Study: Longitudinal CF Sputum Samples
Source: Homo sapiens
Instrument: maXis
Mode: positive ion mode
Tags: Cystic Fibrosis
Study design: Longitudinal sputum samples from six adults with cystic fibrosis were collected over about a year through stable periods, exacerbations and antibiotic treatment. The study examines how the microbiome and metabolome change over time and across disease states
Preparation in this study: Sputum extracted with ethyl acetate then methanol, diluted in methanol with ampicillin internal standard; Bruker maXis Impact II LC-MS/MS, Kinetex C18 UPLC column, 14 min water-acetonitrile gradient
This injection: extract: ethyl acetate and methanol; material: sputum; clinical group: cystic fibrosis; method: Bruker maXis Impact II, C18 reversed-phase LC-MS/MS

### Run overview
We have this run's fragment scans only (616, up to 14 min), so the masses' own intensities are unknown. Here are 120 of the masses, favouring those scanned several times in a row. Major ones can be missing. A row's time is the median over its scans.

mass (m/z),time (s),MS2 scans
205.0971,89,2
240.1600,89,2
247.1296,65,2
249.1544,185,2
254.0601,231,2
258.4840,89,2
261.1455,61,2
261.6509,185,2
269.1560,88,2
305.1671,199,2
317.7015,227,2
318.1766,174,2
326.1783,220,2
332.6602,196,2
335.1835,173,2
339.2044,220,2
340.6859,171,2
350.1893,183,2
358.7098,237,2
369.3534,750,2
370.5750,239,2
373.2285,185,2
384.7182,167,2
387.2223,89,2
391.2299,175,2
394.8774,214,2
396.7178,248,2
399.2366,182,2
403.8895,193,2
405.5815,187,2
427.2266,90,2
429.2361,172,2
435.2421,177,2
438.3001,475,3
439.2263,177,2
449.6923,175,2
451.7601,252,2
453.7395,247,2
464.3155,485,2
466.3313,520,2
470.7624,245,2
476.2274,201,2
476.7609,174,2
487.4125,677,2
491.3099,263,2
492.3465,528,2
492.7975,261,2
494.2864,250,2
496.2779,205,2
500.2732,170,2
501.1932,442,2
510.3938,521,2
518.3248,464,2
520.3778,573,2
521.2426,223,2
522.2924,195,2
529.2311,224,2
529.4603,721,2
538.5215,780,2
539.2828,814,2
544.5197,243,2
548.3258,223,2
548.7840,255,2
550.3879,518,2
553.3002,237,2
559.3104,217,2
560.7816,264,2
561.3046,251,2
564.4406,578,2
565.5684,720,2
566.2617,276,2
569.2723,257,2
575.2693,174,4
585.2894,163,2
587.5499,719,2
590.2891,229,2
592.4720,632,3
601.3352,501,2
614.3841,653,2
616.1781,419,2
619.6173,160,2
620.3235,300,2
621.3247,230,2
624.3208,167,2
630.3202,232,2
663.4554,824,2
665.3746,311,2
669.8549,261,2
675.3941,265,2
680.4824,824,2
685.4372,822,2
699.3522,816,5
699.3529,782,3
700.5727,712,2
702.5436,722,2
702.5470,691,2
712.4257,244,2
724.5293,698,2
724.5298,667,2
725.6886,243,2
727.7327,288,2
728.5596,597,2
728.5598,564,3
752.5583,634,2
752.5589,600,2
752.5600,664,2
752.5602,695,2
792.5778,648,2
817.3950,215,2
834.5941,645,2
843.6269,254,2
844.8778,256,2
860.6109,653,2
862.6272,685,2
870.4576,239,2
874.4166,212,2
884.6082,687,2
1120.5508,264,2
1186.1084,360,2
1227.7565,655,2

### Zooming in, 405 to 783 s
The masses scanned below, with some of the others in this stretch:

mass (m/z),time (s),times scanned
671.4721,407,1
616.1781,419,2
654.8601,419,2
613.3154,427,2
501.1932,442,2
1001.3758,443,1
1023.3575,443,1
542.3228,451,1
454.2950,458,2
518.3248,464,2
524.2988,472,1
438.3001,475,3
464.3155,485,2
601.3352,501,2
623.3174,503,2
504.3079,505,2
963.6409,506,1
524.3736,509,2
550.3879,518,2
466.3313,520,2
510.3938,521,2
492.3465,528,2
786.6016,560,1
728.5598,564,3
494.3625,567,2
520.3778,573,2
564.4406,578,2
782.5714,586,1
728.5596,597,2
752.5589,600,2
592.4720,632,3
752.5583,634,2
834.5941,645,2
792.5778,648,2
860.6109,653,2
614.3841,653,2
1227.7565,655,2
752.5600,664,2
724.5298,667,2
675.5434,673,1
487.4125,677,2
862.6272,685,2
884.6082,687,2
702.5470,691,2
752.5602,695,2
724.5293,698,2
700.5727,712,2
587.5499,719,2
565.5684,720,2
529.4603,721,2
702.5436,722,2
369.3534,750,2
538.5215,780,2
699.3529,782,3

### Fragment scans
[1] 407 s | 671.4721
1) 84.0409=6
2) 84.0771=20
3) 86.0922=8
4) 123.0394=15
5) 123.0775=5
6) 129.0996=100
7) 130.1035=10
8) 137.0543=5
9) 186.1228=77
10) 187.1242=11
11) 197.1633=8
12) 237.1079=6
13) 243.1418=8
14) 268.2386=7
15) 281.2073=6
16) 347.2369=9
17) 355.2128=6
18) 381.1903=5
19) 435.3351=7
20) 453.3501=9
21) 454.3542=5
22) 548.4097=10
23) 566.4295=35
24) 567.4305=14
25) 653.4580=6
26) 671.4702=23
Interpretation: C33H63N6O8+; most likely C33H62N6O8 as [M+H]+. No structure assigned.

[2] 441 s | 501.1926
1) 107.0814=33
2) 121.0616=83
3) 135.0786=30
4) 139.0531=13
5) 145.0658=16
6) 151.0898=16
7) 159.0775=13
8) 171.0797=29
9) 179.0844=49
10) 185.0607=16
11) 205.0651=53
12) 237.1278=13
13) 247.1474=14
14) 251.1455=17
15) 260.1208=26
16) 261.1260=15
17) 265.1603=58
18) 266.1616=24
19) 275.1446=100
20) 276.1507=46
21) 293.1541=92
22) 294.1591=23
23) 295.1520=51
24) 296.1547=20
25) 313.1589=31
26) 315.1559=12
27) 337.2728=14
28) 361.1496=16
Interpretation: Neutral formula C25H31F3O5S ([M+H]+); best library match Fluticasone propionate, SMILES CCC(=O)OC1(C(=O)SCF)C(C)CC2C3CC(F)C4=CC(=O)C=CC4(C)C3(F)C(O)CC21C.
Annotated peaks: 139.0531 C11H7+; 145.0658 C7H10FO2+; 171.0797 C12H11O+; 179.0844 C14H11+; 261.1260 C19H17O+

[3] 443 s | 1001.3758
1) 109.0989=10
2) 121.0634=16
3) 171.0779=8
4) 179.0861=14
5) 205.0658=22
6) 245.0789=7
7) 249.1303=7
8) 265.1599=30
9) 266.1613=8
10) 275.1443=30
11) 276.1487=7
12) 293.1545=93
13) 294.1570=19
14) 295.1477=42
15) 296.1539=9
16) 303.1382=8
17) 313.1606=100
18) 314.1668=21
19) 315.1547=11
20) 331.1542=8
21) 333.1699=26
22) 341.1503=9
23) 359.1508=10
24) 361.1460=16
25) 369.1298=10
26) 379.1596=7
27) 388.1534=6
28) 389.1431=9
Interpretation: Comes out with scan 2, and the two masses fit one molecule, C25H31F3O5S, as [M+H]+ there and [2M+H]+ here. The ion is then C50H63F6O10S2+.
Annotated peaks: 341.1503 C22H20F3+

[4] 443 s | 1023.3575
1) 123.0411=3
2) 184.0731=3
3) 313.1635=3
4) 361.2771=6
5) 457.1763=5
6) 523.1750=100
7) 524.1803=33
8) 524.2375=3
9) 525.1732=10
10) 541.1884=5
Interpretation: Appears at about the same time as scan 2, and the two masses fit one molecule, C25H31F3O5S, as [M+H]+ there and [2M+Na]+ here. That would make the ion C50H62F6NaO10S2+.

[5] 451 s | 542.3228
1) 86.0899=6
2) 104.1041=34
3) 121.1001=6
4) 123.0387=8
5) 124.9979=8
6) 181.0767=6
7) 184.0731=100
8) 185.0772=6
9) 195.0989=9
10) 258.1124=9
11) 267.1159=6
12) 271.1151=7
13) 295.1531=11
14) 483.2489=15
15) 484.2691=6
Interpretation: Best ion formula, uncertain: C26H50NNaO7P+. Likely class: Glycerophospholipids.
Annotated peaks: 121.1001 C9H13+; 195.0989 C9H16NaO3+; 258.1124 C15H16NO3+; 483.2489 C23H41NaO7P+ (loss of C3H9N)

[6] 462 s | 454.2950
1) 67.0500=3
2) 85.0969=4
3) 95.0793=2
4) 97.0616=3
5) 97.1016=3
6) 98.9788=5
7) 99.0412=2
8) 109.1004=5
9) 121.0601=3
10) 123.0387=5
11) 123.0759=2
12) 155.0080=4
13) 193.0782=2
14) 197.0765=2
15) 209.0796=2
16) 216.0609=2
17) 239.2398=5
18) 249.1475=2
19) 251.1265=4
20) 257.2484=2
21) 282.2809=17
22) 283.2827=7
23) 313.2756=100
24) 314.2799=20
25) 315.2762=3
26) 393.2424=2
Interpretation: LPE 16:0, C21H44NO7P, [M+H]+; lysophosphatidylethanolamine by its class-specific fragments.
Annotated peaks: 109.1004 C8H13+

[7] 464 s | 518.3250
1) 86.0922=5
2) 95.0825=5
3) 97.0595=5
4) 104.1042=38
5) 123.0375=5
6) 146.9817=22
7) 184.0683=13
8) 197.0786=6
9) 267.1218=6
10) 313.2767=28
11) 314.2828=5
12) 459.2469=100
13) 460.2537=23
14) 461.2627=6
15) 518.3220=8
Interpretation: Lipid LPC 16:0 (C24H50NO7P, [M+Na]+); chains and positions are not fixed.
Annotated peaks: 146.9817 C2H5NaO4P+; 197.0786 C8H14NaO4+; 313.2767 C22H35N+•; 459.2469 C21H41NaO7P+ (loss of C3H9N); 461.2627 C21H43NaO7P+ (loss of C3H7N); 518.3220 C24H50NNaO7P+ (precursor)

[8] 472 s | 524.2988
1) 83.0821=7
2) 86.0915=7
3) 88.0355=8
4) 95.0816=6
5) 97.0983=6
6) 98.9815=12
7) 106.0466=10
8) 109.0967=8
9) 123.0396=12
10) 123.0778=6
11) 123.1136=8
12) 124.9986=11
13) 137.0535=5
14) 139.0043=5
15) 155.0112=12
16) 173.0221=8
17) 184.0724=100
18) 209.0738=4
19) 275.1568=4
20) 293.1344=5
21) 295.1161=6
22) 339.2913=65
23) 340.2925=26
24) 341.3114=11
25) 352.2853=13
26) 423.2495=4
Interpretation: Best ion formula, uncertain: C24H47NO9P+. A better scan would help confirm this.

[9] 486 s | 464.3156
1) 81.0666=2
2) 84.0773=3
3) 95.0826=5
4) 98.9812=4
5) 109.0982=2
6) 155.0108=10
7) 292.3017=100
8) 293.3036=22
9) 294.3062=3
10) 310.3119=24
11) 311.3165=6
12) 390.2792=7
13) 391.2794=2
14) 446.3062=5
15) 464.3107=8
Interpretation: Lipid LPE O-18:2 (C23H46NO6P, [M+H]+), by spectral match. Double-bond position and branching are not determined. Class: ether lysophosphatidylethanolamine.
Annotated peaks: 155.0108 C3H8O5P+; 310.3119 C20H40NO+ (loss of C3H7O5P); 464.3107 C23H47NO6P+ (precursor)

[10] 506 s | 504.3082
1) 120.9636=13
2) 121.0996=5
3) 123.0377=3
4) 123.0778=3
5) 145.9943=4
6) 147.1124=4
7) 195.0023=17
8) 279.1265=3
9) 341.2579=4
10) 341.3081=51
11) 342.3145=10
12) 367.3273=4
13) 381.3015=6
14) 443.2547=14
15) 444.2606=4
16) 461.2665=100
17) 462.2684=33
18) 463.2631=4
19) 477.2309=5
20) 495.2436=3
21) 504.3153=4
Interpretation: Tentatively the lipid LPE 18:0 (C23H48NO7P, [M+Na]+).

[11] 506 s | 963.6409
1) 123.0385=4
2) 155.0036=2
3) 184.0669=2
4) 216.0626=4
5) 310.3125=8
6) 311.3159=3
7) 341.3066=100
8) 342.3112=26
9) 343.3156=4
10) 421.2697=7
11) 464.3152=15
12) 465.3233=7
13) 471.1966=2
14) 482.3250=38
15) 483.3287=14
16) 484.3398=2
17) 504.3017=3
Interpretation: Elutes with scan 10, and together they fit one molecule, C23H48NO7P, as [M+Na]+ there and [2M+H]+ here. So this ion is probably C46H97N2O14P2+.

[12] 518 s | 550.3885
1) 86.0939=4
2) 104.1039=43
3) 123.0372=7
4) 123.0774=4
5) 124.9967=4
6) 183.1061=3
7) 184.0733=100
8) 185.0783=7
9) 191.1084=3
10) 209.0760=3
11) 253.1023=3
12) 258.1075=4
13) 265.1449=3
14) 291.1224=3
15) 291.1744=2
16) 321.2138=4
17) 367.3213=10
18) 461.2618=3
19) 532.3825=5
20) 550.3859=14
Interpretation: Lipid LPC 20:1 (C28H56NO7P, [M+H]+), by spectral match.
Annotated peaks: 184.0733 C5H15NO4P+; 367.3213 C23H43O3+ (loss of C5H14NO4P); 550.3859 C28H57NO7P+ (precursor)

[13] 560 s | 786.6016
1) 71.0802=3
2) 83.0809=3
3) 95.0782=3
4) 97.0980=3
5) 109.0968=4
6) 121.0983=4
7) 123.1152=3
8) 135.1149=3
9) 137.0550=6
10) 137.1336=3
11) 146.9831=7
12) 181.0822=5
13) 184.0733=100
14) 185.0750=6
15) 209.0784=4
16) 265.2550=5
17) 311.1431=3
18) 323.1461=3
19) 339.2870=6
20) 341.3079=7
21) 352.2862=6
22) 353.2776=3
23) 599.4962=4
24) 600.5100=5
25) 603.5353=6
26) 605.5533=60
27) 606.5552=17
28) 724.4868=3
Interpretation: Ion formula C44H85NO8P+; adduct and structure open. Likely class: Glycerophospholipids.
Annotated peaks: 146.9831 C4H4O4P+; 184.0733 C5H15NO4P+; 339.2870 C21H39O3+; 352.2862 C21H38NO3+; 600.5100 C35H71NO4P+ (loss of C9H14O4); 603.5353 C39H71O4+ (loss of C5H14NO4P)

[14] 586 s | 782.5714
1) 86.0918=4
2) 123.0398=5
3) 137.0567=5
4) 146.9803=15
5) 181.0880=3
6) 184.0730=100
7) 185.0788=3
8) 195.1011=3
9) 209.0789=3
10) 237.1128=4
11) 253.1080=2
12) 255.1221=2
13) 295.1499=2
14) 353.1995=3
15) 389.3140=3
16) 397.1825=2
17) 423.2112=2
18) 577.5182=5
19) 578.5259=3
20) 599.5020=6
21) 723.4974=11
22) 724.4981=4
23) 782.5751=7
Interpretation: Ion formula C42H82NNaO8P+; adduct and structure open.
Annotated peaks: 137.0567 C6H10NaO2+; 782.5751 C42H82NNaO8P+ (precursor)

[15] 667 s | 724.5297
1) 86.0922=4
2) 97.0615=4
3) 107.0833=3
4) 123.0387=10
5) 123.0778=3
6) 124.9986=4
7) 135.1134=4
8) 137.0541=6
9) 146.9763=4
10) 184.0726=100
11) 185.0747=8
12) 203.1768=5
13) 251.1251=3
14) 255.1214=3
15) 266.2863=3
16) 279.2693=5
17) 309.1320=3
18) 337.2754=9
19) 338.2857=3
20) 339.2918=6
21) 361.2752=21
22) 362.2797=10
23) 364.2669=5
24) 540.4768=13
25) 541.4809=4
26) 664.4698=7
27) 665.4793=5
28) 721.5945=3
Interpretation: C41H75NO7P+; most likely C41H74NO7P as [M+H]+. No structure assigned. Likely class: Glycerophospholipids.
Annotated peaks: 124.9986 C2H6O4P+; 184.0726 C5H15NO4P+; 279.2693 C19H35O+; 540.4768 C36H62NO2+ (loss of C5H13O5P); 664.4698 C38H67NO6P+ (loss of C3H8O)

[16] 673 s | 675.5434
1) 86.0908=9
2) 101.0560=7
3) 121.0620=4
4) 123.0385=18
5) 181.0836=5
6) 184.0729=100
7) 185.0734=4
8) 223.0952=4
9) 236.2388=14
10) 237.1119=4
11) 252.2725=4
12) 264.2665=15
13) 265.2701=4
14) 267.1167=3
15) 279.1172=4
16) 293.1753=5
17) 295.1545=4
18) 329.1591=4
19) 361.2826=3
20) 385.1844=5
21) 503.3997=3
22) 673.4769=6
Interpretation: Fragments are those of a sphingomyelin. Mass fits SM 32:1;O2, C37H75N2O6P, as [M+H]+.
Annotated peaks: 184.0729 C5H15NO4P+; 264.2665 C18H34N+

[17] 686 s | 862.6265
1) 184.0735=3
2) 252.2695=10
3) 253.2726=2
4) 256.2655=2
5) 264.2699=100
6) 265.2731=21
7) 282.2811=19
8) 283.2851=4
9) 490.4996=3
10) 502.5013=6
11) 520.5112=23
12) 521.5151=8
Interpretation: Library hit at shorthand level: Hex2Cer 18:1;O2/16:0 | C46H87NO13 | [M+H]+. Belongs to dihexosylceramide.
Annotated peaks: 252.2695 C17H34N+; 264.2699 C18H34N+; 490.4996 C33H64NO+; 520.5112 C34H66NO2+

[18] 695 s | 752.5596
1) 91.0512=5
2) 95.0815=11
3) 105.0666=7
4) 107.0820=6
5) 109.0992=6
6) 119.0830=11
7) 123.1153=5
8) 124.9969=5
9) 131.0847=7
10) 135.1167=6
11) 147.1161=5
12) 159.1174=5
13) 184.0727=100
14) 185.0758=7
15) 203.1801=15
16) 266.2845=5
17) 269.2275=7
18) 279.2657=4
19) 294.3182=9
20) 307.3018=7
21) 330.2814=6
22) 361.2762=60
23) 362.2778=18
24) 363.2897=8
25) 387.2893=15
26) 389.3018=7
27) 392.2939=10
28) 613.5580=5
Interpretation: Ion formula C43H79NO7P+; adduct and structure open. Likely class: Glycerophospholipids.
Annotated peaks: 131.0847 C10H11+; 135.1167 C10H15+; 147.1161 C11H15+; 159.1174 C12H15+; 184.0727 C5H15NO4P+; 203.1801 C15H23+; 266.2845 C18H36N+; 269.2275 C20H29+; 361.2762 C26H35N+•; 363.2897 C23H39O3+; 387.2893 C25H39O3+; 613.5580 C41H73O3+ (loss of C2H6NO4P)

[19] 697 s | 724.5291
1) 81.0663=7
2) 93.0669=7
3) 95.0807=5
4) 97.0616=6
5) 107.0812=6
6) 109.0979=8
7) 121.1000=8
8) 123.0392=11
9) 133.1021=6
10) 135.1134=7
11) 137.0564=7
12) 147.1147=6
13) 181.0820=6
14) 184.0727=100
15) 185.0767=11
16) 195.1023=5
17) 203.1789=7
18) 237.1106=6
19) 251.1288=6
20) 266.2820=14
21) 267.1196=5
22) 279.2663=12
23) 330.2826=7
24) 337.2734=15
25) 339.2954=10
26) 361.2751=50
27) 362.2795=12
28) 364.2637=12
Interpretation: Ion formula C41H75NO7P+; adduct and structure open. Likely class: Glycerophospholipids.
Annotated peaks: 121.1000 C9H13+; 184.0727 C5H15NO4P+; 195.1023 C11H15O3+; 203.1789 C15H23+; 237.1106 C13H17O4+; 251.1288 C14H19O4+; 279.2663 C19H35O+; 337.2734 C21H37O3+; 361.2751 C23H37O3+; 364.2637 C25H34NO+

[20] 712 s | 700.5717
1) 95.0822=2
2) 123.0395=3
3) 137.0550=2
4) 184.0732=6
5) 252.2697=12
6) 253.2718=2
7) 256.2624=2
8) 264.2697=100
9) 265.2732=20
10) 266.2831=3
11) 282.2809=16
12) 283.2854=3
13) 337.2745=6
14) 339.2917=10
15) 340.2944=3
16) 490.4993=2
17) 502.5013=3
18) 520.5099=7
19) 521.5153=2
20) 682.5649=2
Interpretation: [M+H]+ of HexCer 18:1;O2/16:0, C40H77NO8 (rule-based lipid annotation). Double-bond positions are not determined.
Annotated peaks: 252.2697 C17H34N+; 264.2697 C18H34N+; 337.2745 C21H37O3+; 520.5099 C34H66NO2+ (loss of C6H12O6)

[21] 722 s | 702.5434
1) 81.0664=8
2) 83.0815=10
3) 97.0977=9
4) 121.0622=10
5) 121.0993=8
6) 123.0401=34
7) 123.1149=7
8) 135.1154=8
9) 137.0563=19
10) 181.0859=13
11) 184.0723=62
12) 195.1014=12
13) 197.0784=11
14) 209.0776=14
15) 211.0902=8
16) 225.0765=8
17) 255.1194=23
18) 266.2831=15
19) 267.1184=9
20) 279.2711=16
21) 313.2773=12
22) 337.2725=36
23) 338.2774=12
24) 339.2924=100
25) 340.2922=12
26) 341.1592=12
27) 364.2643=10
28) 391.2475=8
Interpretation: Ion formula C39H77NO7P+; adduct and structure open. Likely class: Glycerophospholipids.
Annotated peaks: 181.0859 C10H13O3+; 184.0723 C5H15NO4P+; 195.1014 C11H15O3+; 266.2831 C18H36N+; 313.2773 C22H35N+•; 337.2725 C21H37O3+; 339.2924 C24H37N+•; 364.2643 C25H34NO+

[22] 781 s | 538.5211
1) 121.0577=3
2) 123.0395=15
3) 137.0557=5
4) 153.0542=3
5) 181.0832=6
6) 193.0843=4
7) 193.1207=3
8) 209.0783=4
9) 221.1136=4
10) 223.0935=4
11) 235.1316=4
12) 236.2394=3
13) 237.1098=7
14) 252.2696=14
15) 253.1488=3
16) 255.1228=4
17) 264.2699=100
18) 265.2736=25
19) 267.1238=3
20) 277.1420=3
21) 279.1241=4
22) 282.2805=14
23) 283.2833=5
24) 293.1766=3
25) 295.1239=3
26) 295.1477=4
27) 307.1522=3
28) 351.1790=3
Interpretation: [M+H]+ of Cer 18:1;O2/16:0, C34H67NO3 (rule-based lipid annotation).
Annotated peaks: 252.2696 C17H34N+; 264.2699 C18H34N+; 282.2805 C18H36NO+

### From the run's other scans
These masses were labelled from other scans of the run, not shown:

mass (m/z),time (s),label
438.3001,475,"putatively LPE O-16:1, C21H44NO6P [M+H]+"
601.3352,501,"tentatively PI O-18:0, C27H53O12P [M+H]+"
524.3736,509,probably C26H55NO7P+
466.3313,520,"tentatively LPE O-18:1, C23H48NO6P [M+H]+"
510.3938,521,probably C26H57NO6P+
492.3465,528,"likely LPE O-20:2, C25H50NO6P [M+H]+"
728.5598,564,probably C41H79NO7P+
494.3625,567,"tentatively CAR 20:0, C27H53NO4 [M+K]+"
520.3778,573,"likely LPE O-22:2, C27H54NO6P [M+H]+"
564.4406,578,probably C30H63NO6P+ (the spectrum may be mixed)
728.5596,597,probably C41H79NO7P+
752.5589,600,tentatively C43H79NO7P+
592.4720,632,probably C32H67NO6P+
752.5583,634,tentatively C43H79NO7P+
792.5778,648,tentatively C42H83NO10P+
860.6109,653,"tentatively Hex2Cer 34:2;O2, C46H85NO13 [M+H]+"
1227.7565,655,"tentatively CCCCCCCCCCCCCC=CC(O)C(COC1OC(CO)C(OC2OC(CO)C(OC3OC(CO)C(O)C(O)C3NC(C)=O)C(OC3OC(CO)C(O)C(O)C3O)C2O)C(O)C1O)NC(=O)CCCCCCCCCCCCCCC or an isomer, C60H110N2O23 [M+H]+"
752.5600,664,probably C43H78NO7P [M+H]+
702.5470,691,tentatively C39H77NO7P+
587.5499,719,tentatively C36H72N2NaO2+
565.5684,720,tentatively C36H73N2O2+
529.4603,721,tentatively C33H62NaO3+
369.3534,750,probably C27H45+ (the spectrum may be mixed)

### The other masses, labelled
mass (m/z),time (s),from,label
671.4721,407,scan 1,probably C33H62N6O8 [M+H]+
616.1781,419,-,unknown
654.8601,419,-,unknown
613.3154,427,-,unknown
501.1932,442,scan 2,"putatively Fluticasone propionate, C25H31F3O5S [M+H]+"
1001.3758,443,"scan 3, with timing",probably [2M+H]+ of the molecule that gives 501.1932 (putatively Fluticasone propionate)
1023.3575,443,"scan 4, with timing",probably [2M+Na]+ of the molecule that gives 501.1932 (putatively Fluticasone propionate)
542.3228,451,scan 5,tentatively C26H50NNaO7P+
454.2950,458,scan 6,"LPE 16:0, C21H44NO7P [M+H]+"
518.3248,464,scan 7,"LPC 16:0, C24H50NO7P [M+Na]+"
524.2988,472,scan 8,tentatively C24H47NO9P+
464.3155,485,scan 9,"putatively LPE O-18:2, C23H46NO6P [M+H]+"
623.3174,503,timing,probably [M+Na]+ of the molecule that gives 601.3352 (tentatively PI O-18:0)
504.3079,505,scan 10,"tentatively LPE 18:0, C23H48NO7P [M+Na]+"
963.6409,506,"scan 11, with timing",probably [2M+H]+ of the molecule that gives 504.3079 (tentatively LPE 18:0)
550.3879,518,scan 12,"putatively LPC 20:1, C28H56NO7P [M+H]+"
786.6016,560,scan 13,C44H85NO8P+
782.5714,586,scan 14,C42H82NNaO8P+
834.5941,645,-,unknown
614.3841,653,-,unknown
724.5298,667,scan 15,probably C41H74NO7P [M+H]+
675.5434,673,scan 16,"SM 32:1;O2, C37H75N2O6P [M+H]+"
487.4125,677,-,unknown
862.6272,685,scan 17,"putatively Hex2Cer 18:1;O2/16:0, C46H87NO13 [M+H]+"
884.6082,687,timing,probably [M+Na]+ of the molecule that gives 862.6272 (putatively Hex2Cer 18:1;O2/16:0)
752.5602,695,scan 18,C43H79NO7P+
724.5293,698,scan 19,C41H75NO7P+
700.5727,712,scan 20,"HexCer 18:1;O2/16:0, C40H77NO8 [M+H]+"
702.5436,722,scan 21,C39H77NO7P+
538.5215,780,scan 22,"Cer 18:1;O2/16:0, C34H67NO3 [M+H]+"
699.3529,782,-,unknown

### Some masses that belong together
- At 442 s, 3 masses probably come from one molecule, putatively Fluticasone propionate (C25H31F3O5S): 501.1932 [M+H]+, 1001.3758 [2M+H]+ and 1023.3575 [2M+Na]+.
- At 501 s, 2 masses probably come from one molecule, tentatively PI O-18:0 (C27H53O12P): 601.3352 [M+H]+ and 623.3174 [M+Na]+.
- At 505 s, 2 masses probably come from one molecule, tentatively LPE 18:0 (C23H48NO7P): 504.3079 [M+Na]+ and 963.6409 [2M+H]+.
- At 685 s, 2 masses probably come from one molecule, putatively Hex2Cer 18:1;O2/16:0 (C46H87NO13): 862.6272 [M+H]+ and 884.6082 [M+Na]+.